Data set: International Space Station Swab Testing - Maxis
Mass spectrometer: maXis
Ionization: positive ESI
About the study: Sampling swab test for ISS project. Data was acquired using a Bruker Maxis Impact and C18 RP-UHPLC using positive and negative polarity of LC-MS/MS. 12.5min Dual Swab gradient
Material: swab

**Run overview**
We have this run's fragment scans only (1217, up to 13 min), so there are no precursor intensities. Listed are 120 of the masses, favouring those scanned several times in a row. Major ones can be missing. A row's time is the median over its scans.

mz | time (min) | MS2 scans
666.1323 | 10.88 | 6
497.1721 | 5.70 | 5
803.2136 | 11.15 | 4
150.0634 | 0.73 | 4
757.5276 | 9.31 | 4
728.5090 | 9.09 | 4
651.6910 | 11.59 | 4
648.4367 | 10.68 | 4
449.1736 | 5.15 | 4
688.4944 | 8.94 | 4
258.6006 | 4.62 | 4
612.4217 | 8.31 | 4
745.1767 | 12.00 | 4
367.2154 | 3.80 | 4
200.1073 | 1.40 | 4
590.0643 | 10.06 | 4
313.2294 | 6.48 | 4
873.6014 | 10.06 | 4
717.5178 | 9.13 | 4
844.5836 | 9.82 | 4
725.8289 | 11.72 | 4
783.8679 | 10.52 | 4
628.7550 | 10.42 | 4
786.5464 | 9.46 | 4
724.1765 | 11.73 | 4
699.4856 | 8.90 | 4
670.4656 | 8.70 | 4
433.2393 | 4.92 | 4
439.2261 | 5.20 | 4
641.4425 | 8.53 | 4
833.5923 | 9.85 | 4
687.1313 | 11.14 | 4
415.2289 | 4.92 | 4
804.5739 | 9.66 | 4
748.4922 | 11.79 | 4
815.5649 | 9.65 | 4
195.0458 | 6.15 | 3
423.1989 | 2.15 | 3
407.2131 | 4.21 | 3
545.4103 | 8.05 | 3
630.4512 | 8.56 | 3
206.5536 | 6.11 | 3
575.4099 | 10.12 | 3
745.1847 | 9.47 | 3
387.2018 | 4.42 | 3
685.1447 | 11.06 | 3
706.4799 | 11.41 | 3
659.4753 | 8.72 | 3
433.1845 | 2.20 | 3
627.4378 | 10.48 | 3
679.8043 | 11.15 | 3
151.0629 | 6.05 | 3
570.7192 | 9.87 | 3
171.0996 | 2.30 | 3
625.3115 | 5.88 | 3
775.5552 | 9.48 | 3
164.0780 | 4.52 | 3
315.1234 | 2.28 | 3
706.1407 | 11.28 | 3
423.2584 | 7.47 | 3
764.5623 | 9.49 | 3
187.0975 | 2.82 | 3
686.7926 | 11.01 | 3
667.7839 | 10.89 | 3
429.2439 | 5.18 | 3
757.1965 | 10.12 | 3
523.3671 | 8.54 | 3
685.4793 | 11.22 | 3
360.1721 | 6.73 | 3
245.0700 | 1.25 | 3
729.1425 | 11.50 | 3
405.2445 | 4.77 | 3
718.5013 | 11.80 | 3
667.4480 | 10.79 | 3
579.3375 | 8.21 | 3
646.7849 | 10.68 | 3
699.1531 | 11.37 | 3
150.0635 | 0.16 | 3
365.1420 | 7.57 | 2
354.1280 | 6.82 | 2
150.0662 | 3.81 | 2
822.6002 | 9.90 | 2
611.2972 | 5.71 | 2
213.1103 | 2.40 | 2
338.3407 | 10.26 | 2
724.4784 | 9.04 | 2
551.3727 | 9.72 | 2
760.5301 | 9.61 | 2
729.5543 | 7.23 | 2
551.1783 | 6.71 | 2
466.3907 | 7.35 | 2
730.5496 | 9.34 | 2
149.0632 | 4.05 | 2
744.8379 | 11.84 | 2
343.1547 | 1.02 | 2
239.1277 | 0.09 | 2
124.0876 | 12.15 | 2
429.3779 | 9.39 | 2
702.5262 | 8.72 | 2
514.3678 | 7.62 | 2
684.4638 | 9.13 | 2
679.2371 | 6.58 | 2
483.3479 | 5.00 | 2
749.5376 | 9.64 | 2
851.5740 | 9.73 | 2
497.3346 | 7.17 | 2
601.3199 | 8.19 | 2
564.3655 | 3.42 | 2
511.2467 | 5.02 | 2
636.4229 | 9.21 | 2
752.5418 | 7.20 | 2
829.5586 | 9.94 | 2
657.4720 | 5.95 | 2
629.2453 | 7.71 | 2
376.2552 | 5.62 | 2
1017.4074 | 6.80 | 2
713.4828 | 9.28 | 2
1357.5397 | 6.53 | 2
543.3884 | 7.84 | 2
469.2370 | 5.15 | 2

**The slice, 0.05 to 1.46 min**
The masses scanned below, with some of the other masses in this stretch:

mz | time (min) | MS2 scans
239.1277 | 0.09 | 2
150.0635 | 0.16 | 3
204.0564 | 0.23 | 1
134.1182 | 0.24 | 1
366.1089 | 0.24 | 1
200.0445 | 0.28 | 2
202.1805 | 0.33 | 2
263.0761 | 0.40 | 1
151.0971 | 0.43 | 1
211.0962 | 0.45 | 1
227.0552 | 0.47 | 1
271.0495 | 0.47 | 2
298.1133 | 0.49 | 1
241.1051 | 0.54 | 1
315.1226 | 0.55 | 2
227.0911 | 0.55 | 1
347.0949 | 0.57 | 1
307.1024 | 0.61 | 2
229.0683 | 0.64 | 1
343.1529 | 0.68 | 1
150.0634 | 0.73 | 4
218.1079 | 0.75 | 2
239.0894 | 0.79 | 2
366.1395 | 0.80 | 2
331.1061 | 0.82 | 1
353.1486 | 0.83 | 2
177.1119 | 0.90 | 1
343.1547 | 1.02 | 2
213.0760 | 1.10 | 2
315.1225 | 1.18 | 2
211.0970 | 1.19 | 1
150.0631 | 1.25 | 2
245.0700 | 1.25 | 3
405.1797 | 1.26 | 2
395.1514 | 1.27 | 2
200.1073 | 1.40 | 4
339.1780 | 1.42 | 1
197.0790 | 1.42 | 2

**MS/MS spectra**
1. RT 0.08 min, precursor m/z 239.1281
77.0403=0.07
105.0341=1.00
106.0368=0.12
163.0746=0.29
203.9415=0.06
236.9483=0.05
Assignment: C13H19O4+; most likely C13H18O4 as [M+H]+. No structure assigned. Class: Benzene and substituted derivatives.
Candidates for C13H18O4 [M+H]+, with the chance of each: 12% 1-(2-hydroxypropoxy)propan-2-yl benzoate, CC(O)COCC(C)OC(=O)c1ccccc1; 9% 3-(3-hydroxypropoxy)propyl benzoate, O=C(OCCCOCCCO)c1ccccc1; 8% 2-(2-hydroxypropoxy)propyl benzoate, CC(O)COC(C)COC(=O)c1ccccc1; 5% 1-(1-hydroxypropan-2-yloxy)propan-2-yl benzoate, CC(CO)OCC(C)OC(=O)c1ccccc1; 4% 2-(1-hydroxypropan-2-yloxy)propyl benzoate, CC(CO)OC(C)COC(=O)c1ccccc1; 62% not listed
Fragment ions: 77.0403: C6H5+; 105.0341: C7H5O+; 163.0746: C10H11O2+

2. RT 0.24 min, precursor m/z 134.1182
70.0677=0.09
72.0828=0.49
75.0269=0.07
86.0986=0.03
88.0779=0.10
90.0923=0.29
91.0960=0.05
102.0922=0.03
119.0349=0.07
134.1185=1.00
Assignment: The ion is C6H16NO2+.
Candidates, with the chance of each: 46% bis(2-hydroxyethyl)-dimethylazanium, C[N+](C)(CCO)CCO as [M]+; 3% Ethyl diethanolamine, CCN(CCO)CCO as [M+H]+; 51% not listed
Fragment ions: 72.0828: C4H10N+; 86.0986: C5H12N+; 90.0923: C4H12NO+; 102.0922: C5H12NO+; 134.1185: C6H16NO2+ precursor

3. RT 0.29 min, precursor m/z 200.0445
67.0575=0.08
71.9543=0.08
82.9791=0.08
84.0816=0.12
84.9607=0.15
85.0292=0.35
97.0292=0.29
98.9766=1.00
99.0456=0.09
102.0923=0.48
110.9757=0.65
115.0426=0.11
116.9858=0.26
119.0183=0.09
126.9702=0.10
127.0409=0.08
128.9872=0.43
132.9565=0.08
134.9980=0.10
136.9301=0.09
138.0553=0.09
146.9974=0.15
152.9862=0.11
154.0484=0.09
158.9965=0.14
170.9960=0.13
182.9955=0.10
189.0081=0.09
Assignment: Probably not a sample metabolite as such: calcium adduct ion, CaC4H13N2O3Na+.

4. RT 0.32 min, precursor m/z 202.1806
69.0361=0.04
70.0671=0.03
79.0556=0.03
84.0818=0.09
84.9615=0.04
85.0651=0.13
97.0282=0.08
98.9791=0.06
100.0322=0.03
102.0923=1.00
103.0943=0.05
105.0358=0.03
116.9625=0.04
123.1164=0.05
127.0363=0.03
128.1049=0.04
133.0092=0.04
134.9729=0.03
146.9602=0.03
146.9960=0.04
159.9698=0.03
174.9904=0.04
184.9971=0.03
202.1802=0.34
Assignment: Likely 4-Hydroxy-1-(2-hydroxyethyl)-2,2,6,6-tetramethylpiperidine, CC1(C)CC(O)CC(C)(C)N1CCO (C11H23NO2, [M+H]+). Class: Piperidines.
Candidates for C11H23NO2 [M+H]+, with the chance of each: 75% 4-Hydroxy-1-(2-hydroxyethyl)-2,2,6,6-tetramethylpiperidine, CC1(C)CC(O)CC(C)(C)N1CCO; 3% 1-hydroxy-2,2,6-trimethyl-6-propylpiperidin-4-ol, CCCC1(C)CC(O)CC(C)(C)N1O; 22% not listed
Fragment ions: 84.0818: C5H10N+ tetrahydropyridinium (piperidine type); 85.0651: C5H9O+; 102.0923: C5H12NO+; 123.1164: C9H15+; 202.1802: C11H24NO2+ precursor

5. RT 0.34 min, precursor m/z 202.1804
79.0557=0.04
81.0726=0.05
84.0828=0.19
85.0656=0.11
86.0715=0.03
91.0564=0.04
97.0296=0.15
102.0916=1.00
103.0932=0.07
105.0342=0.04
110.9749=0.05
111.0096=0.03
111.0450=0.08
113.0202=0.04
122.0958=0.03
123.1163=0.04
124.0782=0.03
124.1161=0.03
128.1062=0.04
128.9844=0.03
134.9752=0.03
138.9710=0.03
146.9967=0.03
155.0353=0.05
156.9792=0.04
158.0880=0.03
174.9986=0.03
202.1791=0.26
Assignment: [M+H]+ of C11H23NO2. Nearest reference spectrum 4-Hydroxy-1-(2-hydroxyethyl)-2,2,6,6-tetramethylpiperidine, C1(O)CC(C)(C)N(CCO)C(C)(C)C1; the fit is partial, so an isomer is as likely.
Fragment ions: 84.0828: C5H10N+; 85.0656: C5H9O+; 102.0916: C5H12NO+; 123.1163: C9H15+; 128.1062: C7H14NO+; 202.1791: C11H24NO2+ precursor

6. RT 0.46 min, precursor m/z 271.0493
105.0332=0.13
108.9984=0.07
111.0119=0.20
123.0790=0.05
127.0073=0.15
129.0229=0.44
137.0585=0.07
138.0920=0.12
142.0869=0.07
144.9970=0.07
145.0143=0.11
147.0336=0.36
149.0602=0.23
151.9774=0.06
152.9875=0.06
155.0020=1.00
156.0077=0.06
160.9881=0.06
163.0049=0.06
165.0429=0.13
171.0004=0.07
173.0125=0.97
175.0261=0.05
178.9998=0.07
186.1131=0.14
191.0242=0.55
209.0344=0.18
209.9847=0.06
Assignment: Reads as metal adduct ion.

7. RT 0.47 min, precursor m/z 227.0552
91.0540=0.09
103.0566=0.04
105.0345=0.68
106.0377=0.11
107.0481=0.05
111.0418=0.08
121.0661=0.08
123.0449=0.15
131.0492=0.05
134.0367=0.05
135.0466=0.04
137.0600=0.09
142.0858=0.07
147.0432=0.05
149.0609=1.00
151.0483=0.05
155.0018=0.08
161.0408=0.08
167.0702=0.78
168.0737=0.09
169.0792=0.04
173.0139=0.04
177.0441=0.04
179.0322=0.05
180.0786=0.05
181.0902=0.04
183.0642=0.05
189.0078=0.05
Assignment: Ion formula probably C10H11O6+.
Fragment ions: 91.0540: C7H7+; 105.0345: C7H5O+; 107.0481: C7H7O+; 121.0661: C8H9O+; 123.0449: C7H7O2+; 131.0492: C9H7O+; 137.0600: C8H9O2+; 147.0432: C9H7O2+; 149.0609: C9H9O2+; 183.0642: C9H11O4+

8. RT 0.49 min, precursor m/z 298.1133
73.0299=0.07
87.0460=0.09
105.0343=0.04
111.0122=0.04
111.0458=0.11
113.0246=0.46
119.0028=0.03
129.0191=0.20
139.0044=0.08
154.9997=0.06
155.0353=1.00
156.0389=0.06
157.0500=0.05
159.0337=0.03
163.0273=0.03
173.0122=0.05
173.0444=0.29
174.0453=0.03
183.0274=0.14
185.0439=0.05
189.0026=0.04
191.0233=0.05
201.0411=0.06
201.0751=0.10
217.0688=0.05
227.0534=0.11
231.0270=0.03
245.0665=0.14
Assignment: C10H20NO9+; most likely C10H16O9 as [M+NH4]+. No structure assigned.
Candidates for C10H16O9 [M+NH4]+, with the chance of each: 13% O=C(O)CC(O)(CC(=O)OCCOCCO)C(=O)O; 12% O=C(CC(O)(CC(=O)OCCO)C(=O)O)OCCO; 5% O=C(O)CC(O)(CC(=O)OCCO)C(=O)OCCO (in silico); 70% not listed
Fragment ions: 73.0299: C3H5O2+; 87.0460: C4H7O2+; 111.0458: C6H7O2+; 113.0246: C5H5O3+; 129.0191: C5H5O4+; 155.0353: C7H7O4+; 157.0500: C7H9O4+; 173.0444: C7H9O5+; 183.0274: C8H7O5+; 185.0439: C8H9O5+; 201.0411: C8H9O6+; 201.0751: C9H13O5+; 217.0688: C9H13O6+; 227.0534: C10H11O6+; 245.0665: C10H13O7+

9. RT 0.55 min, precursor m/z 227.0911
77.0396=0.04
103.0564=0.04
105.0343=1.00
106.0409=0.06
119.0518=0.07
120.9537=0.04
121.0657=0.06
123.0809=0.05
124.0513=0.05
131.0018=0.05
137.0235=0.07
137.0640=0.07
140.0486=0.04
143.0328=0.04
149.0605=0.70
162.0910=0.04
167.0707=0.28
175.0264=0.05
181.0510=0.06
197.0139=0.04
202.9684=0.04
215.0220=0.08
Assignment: C11H15O5+; most likely C11H14O5 as [M+H]+. No structure assigned.
Fragment ions: 77.0396: C6H5+; 103.0564: C8H7+; 105.0343: C7H5O+; 121.0657: C8H9O+; 123.0809: C8H11O+; 137.0235: C7H5O3+; 143.0328: C6H7O4+; 149.0605: C9H9O2+; 167.0707: C9H11O3+; 181.0510: C9H9O4+

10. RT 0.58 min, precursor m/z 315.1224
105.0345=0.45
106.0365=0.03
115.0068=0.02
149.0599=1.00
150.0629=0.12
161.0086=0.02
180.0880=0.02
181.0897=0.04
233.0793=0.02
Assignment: Tentatively Diethylene glycol dibenzoate, O=C(OCCOCCOC(=O)c1ccccc1)c1ccccc1 (C18H18O5, [M+H]+).
Candidates for C18H18O5 [M+H]+, with the chance of each: 66% Diethylene glycol dibenzoate, O=C(OCCOCCOC(=O)c1ccccc1)c1ccccc1; 34% not listed
Fragment ions: 105.0345: C7H5O+; 149.0599: C9H9O2+

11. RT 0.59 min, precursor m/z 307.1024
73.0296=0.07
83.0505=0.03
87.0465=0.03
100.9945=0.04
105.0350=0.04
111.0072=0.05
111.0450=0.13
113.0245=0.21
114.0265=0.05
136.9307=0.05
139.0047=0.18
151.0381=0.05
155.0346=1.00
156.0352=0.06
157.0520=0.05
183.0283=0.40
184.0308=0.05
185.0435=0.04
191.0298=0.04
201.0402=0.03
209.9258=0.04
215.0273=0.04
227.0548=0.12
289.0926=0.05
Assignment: Fragments with one fitting formula: 113.0245 C5H5O3+, 73.0296 C3H5O2+. No formula scored well. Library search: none.

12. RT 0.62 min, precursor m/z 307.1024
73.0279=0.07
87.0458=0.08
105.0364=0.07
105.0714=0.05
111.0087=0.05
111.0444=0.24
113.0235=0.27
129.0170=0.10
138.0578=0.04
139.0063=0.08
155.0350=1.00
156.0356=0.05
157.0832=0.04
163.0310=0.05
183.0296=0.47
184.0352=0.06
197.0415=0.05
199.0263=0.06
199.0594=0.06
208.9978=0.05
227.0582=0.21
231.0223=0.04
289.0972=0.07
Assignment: Fragments with one fitting formula: 87.0458 C4H7O2+, 73.0279 C3H5O2+. No formula scored well. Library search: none.

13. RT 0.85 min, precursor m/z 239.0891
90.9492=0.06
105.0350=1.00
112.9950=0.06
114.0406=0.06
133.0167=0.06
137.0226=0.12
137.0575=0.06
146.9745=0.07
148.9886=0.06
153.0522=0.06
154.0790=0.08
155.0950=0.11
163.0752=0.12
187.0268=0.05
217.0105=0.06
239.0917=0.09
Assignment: No formula scored well. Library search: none.

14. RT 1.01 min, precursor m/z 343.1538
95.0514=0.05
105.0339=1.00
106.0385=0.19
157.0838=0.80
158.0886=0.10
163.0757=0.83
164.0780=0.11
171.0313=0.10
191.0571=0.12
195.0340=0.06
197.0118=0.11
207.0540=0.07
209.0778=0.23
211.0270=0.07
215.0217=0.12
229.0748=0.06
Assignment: Tentatively Di(propylene glycol) dibenzoate, CC(COCC(C)OC(=O)c1ccccc1)OC(=O)c1ccccc1 or a related isomer (C20H22O5, [M+H]+). This scan alone may not settle the call.
Candidates for C20H22O5 [M+H]+, with the chance of each: 23% Di(propylene glycol) dibenzoate, CC(COCC(C)OC(=O)c1ccccc1)OC(=O)c1ccccc1; 11% 2-(2-benzoyloxypropoxy)propyl benzoate, CC(COC(=O)c1ccccc1)OCC(C)OC(=O)c1ccccc1; 5% 3-(3-benzoyloxypropoxy)propyl benzoate, O=C(OCCCOCCCOC(=O)c1ccccc1)c1ccccc1; 61% not listed
Fragment ions: 95.0514: C6H7O+; 105.0339: C7H5O+; 163.0757: C10H11O2+; 171.0313: C7H7O5+

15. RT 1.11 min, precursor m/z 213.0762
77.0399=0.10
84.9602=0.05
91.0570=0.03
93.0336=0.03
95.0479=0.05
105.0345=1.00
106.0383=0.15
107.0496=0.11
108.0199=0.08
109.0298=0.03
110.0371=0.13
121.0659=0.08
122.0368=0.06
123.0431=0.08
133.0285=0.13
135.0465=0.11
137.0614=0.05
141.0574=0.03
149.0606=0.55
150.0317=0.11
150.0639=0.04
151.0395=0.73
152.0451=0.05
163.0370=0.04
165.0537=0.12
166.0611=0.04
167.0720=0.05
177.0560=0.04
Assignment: C10H13O5+; most likely C10H12O5 as [M+H]+. No structure assigned.
Fragment ions: 77.0399: C6H5+; 95.0479: C6H7O+; 105.0345: C7H5O+; 107.0496: C7H7O+; 121.0659: C8H9O+; 123.0431: C7H7O2+; 133.0285: C8H5O2+; 137.0614: C8H9O2+; 149.0606: C9H9O2+; 151.0395: C8H7O3+; 165.0537: C9H9O3+; 167.0720: C9H11O3+

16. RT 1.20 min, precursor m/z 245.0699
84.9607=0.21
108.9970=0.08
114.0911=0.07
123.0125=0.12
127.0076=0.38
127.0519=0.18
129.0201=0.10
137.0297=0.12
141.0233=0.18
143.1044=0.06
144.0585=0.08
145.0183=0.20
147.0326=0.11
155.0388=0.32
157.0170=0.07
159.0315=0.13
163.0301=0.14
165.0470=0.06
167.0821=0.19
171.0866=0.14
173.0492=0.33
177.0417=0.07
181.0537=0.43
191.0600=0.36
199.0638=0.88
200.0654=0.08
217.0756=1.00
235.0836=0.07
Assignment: Mass differences fit CO to 217.0756, CH2O2 to 199.0638, CH2O2 + H2O to 181.0537. Formula candidates: C8H13N4O3S+ 0.65; C7H19O5P2+ 0.23. The first would be C8H12N4O3S as [M+H]+. Under C8H13N4O3S+: fragments: 217.0756 C7H13N4O2S+, 199.0638 C7H11N4OS+, 191.0600 C5H11N4O2S+, 181.0537 C7H9N4S+, 177.0417 C7H5N4O2+, 173.0492 C5H9N4OS+, 171.0866 C6H11N4O2+, 167.0821 C8H11N2O2+, 157.0170 C4H5N4OS+, 155.0388 C5H7N4S+, 144.0585 C5H10N3S+, 141.0233 C4H5N4S+, 127.0519 C5H7N2O2+, 123.0125 C3H7O3S+, 114.0911 C6H12NO+, 108.9970 C2H5O3S+. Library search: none.

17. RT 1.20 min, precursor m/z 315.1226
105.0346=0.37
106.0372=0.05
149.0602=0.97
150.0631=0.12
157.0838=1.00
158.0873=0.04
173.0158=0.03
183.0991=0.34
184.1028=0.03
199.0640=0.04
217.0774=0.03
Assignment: Ion formula probably C18H19O5+. This scan alone may not settle the call. Some main peaks are unassigned, so the spectrum may be mixed.

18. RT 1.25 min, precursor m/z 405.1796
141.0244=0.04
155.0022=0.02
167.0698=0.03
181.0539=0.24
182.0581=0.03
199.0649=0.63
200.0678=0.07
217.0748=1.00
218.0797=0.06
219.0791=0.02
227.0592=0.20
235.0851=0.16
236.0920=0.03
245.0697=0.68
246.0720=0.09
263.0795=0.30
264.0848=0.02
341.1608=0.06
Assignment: Formula candidates: C16H29N4O6S+ 0.09. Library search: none.

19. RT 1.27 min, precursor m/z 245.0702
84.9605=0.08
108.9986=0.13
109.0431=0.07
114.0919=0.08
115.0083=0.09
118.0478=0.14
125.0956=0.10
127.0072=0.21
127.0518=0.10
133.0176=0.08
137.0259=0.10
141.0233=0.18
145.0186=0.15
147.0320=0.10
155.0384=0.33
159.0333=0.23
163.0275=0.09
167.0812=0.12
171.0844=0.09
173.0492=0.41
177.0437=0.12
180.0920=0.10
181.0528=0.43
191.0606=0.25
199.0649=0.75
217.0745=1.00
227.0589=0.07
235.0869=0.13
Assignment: Mass differences fit CO to 217.0745, CH2O2 to 199.0649, CH2O2 + H2O to 181.0528. Formula candidates: C8H13N4O3S+ 0.61. The first would be C8H12N4O3S as [M+H]+. Under C8H13N4O3S+: fragment formulas: 227.0589 C8H11N4O2S+, 217.0745 C7H13N4O2S+, 199.0649 C7H11N4OS+, 191.0606 C5H11N4O2S+, 177.0437 C4H9N4O2S+, 173.0492 C5H9N4OS+, 167.0812 C8H11N2O2+, 159.0333 C4H7N4OS+, 155.0384 C5H7N4S+, 141.0233 C4H5N4S+, 127.0518 C5H7N2O2+, 114.0919 C6H12NO+, 109.0431 C2H9N2OS+. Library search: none.

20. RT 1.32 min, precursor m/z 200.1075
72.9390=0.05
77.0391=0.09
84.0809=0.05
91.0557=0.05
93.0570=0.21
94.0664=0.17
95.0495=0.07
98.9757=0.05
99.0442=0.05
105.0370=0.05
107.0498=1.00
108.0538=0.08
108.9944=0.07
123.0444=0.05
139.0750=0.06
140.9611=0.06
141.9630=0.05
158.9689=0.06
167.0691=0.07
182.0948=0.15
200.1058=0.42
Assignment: Formula candidates: C13H14NO+ 0.95. The first would be C13H13NO as [M+H]+. Under C13H14NO+: assigned ions: 107.0498 C7H7O+, 95.0495 C6H7O+, 94.0664 C6H8N+, 91.0557 C7H7+, 84.0809 C5H10N+, 77.0391 C6H5+. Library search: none.

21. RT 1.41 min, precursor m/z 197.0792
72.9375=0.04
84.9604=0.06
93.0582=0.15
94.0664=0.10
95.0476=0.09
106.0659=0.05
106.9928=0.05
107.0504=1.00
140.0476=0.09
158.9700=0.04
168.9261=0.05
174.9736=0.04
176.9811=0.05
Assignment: Fragments with one fitting formula: 94.0664 C6H8N+. Formula candidates: C10H13O4+ 0.26. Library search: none.

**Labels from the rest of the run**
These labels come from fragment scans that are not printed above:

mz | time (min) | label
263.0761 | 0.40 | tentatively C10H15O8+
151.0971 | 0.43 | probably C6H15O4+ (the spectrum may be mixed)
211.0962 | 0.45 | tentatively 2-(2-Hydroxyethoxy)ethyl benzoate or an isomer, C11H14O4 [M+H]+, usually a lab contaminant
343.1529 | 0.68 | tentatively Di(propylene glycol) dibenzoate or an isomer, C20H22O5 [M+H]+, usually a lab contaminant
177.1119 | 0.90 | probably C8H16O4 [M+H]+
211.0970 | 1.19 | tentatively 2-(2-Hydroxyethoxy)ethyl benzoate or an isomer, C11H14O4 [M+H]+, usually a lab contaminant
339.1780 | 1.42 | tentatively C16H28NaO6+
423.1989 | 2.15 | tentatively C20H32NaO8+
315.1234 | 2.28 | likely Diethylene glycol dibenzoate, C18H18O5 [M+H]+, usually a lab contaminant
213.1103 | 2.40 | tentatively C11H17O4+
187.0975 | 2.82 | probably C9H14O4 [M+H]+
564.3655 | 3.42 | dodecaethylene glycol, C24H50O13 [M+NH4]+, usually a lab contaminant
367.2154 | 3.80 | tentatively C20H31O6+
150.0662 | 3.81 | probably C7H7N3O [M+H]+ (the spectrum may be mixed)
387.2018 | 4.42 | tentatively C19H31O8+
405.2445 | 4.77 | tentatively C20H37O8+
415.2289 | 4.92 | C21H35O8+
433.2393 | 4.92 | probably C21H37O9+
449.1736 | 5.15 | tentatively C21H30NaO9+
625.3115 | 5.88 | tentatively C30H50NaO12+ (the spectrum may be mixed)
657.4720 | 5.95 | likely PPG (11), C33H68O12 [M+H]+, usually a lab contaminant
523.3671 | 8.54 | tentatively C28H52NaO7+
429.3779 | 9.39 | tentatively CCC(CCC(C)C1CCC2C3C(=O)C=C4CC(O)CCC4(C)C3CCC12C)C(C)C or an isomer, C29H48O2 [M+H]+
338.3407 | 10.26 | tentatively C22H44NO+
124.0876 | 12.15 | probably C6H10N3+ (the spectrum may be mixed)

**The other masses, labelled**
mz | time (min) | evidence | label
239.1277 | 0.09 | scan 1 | probably C13H18O4 [M+H]+
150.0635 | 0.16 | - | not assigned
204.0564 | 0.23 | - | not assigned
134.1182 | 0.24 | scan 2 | C6H16NO2+
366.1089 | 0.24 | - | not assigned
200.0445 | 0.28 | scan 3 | probably a calcium adduct ion
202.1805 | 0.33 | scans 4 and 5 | likely 4-Hydroxy-1-(2-hydroxyethyl)-2,2,6,6-tetramethylpiperidine, C11H23NO2 [M+H]+, usually a lab contaminant
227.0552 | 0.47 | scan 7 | tentatively C10H11O6+
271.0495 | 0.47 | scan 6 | probably a metal adduct ion
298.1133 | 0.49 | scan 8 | probably C10H16O9 [M+NH4]+
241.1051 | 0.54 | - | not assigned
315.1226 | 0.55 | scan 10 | tentatively Diethylene glycol dibenzoate, C18H18O5 [M+H]+, usually a lab contaminant
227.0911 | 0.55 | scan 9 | probably C11H14O5 [M+H]+
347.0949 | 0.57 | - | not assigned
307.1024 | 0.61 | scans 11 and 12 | not assigned
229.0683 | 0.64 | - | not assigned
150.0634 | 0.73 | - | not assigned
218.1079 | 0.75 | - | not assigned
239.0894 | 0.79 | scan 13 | not assigned
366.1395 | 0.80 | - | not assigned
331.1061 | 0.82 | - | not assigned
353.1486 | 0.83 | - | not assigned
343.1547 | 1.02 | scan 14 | tentatively Di(propylene glycol) dibenzoate or an isomer, C20H22O5 [M+H]+, usually a lab contaminant
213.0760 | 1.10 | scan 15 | probably C10H12O5 [M+H]+
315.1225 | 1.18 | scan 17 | tentatively C18H19O5+ (the spectrum may be mixed)
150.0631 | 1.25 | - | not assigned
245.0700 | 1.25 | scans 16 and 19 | not assigned
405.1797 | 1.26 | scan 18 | not assigned
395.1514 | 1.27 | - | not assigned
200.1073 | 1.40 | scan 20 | not assigned
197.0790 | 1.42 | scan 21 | not assigned
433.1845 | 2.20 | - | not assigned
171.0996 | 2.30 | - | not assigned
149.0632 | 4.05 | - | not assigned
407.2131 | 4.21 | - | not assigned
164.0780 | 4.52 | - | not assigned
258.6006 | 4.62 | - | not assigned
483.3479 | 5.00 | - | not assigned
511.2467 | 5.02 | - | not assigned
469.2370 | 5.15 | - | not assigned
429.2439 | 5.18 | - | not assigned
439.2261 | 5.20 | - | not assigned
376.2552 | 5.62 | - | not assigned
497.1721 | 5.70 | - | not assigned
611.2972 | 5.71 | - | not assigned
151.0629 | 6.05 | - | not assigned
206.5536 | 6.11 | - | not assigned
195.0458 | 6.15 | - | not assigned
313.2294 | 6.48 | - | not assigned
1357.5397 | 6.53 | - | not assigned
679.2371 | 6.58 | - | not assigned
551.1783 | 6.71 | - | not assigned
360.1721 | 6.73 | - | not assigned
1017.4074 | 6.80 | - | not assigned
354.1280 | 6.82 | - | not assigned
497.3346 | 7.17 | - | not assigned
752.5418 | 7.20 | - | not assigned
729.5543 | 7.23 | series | likely an ethoxylated polymer, one of a series with steps of C2H4O
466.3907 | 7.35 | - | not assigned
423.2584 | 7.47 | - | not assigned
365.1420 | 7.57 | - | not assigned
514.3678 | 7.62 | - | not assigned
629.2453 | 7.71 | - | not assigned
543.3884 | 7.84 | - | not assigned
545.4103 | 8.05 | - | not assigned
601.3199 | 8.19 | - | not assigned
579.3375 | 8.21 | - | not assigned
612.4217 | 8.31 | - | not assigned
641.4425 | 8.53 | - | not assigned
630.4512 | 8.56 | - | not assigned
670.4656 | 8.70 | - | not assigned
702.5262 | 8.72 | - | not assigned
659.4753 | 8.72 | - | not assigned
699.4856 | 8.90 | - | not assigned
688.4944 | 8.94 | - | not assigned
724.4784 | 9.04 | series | likely an ethoxylated polymer, one of a series with steps of C2H4O
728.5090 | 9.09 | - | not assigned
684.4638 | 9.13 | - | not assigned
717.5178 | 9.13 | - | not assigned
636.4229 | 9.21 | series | likely an ethoxylated polymer, one of a series with steps of C2H4O
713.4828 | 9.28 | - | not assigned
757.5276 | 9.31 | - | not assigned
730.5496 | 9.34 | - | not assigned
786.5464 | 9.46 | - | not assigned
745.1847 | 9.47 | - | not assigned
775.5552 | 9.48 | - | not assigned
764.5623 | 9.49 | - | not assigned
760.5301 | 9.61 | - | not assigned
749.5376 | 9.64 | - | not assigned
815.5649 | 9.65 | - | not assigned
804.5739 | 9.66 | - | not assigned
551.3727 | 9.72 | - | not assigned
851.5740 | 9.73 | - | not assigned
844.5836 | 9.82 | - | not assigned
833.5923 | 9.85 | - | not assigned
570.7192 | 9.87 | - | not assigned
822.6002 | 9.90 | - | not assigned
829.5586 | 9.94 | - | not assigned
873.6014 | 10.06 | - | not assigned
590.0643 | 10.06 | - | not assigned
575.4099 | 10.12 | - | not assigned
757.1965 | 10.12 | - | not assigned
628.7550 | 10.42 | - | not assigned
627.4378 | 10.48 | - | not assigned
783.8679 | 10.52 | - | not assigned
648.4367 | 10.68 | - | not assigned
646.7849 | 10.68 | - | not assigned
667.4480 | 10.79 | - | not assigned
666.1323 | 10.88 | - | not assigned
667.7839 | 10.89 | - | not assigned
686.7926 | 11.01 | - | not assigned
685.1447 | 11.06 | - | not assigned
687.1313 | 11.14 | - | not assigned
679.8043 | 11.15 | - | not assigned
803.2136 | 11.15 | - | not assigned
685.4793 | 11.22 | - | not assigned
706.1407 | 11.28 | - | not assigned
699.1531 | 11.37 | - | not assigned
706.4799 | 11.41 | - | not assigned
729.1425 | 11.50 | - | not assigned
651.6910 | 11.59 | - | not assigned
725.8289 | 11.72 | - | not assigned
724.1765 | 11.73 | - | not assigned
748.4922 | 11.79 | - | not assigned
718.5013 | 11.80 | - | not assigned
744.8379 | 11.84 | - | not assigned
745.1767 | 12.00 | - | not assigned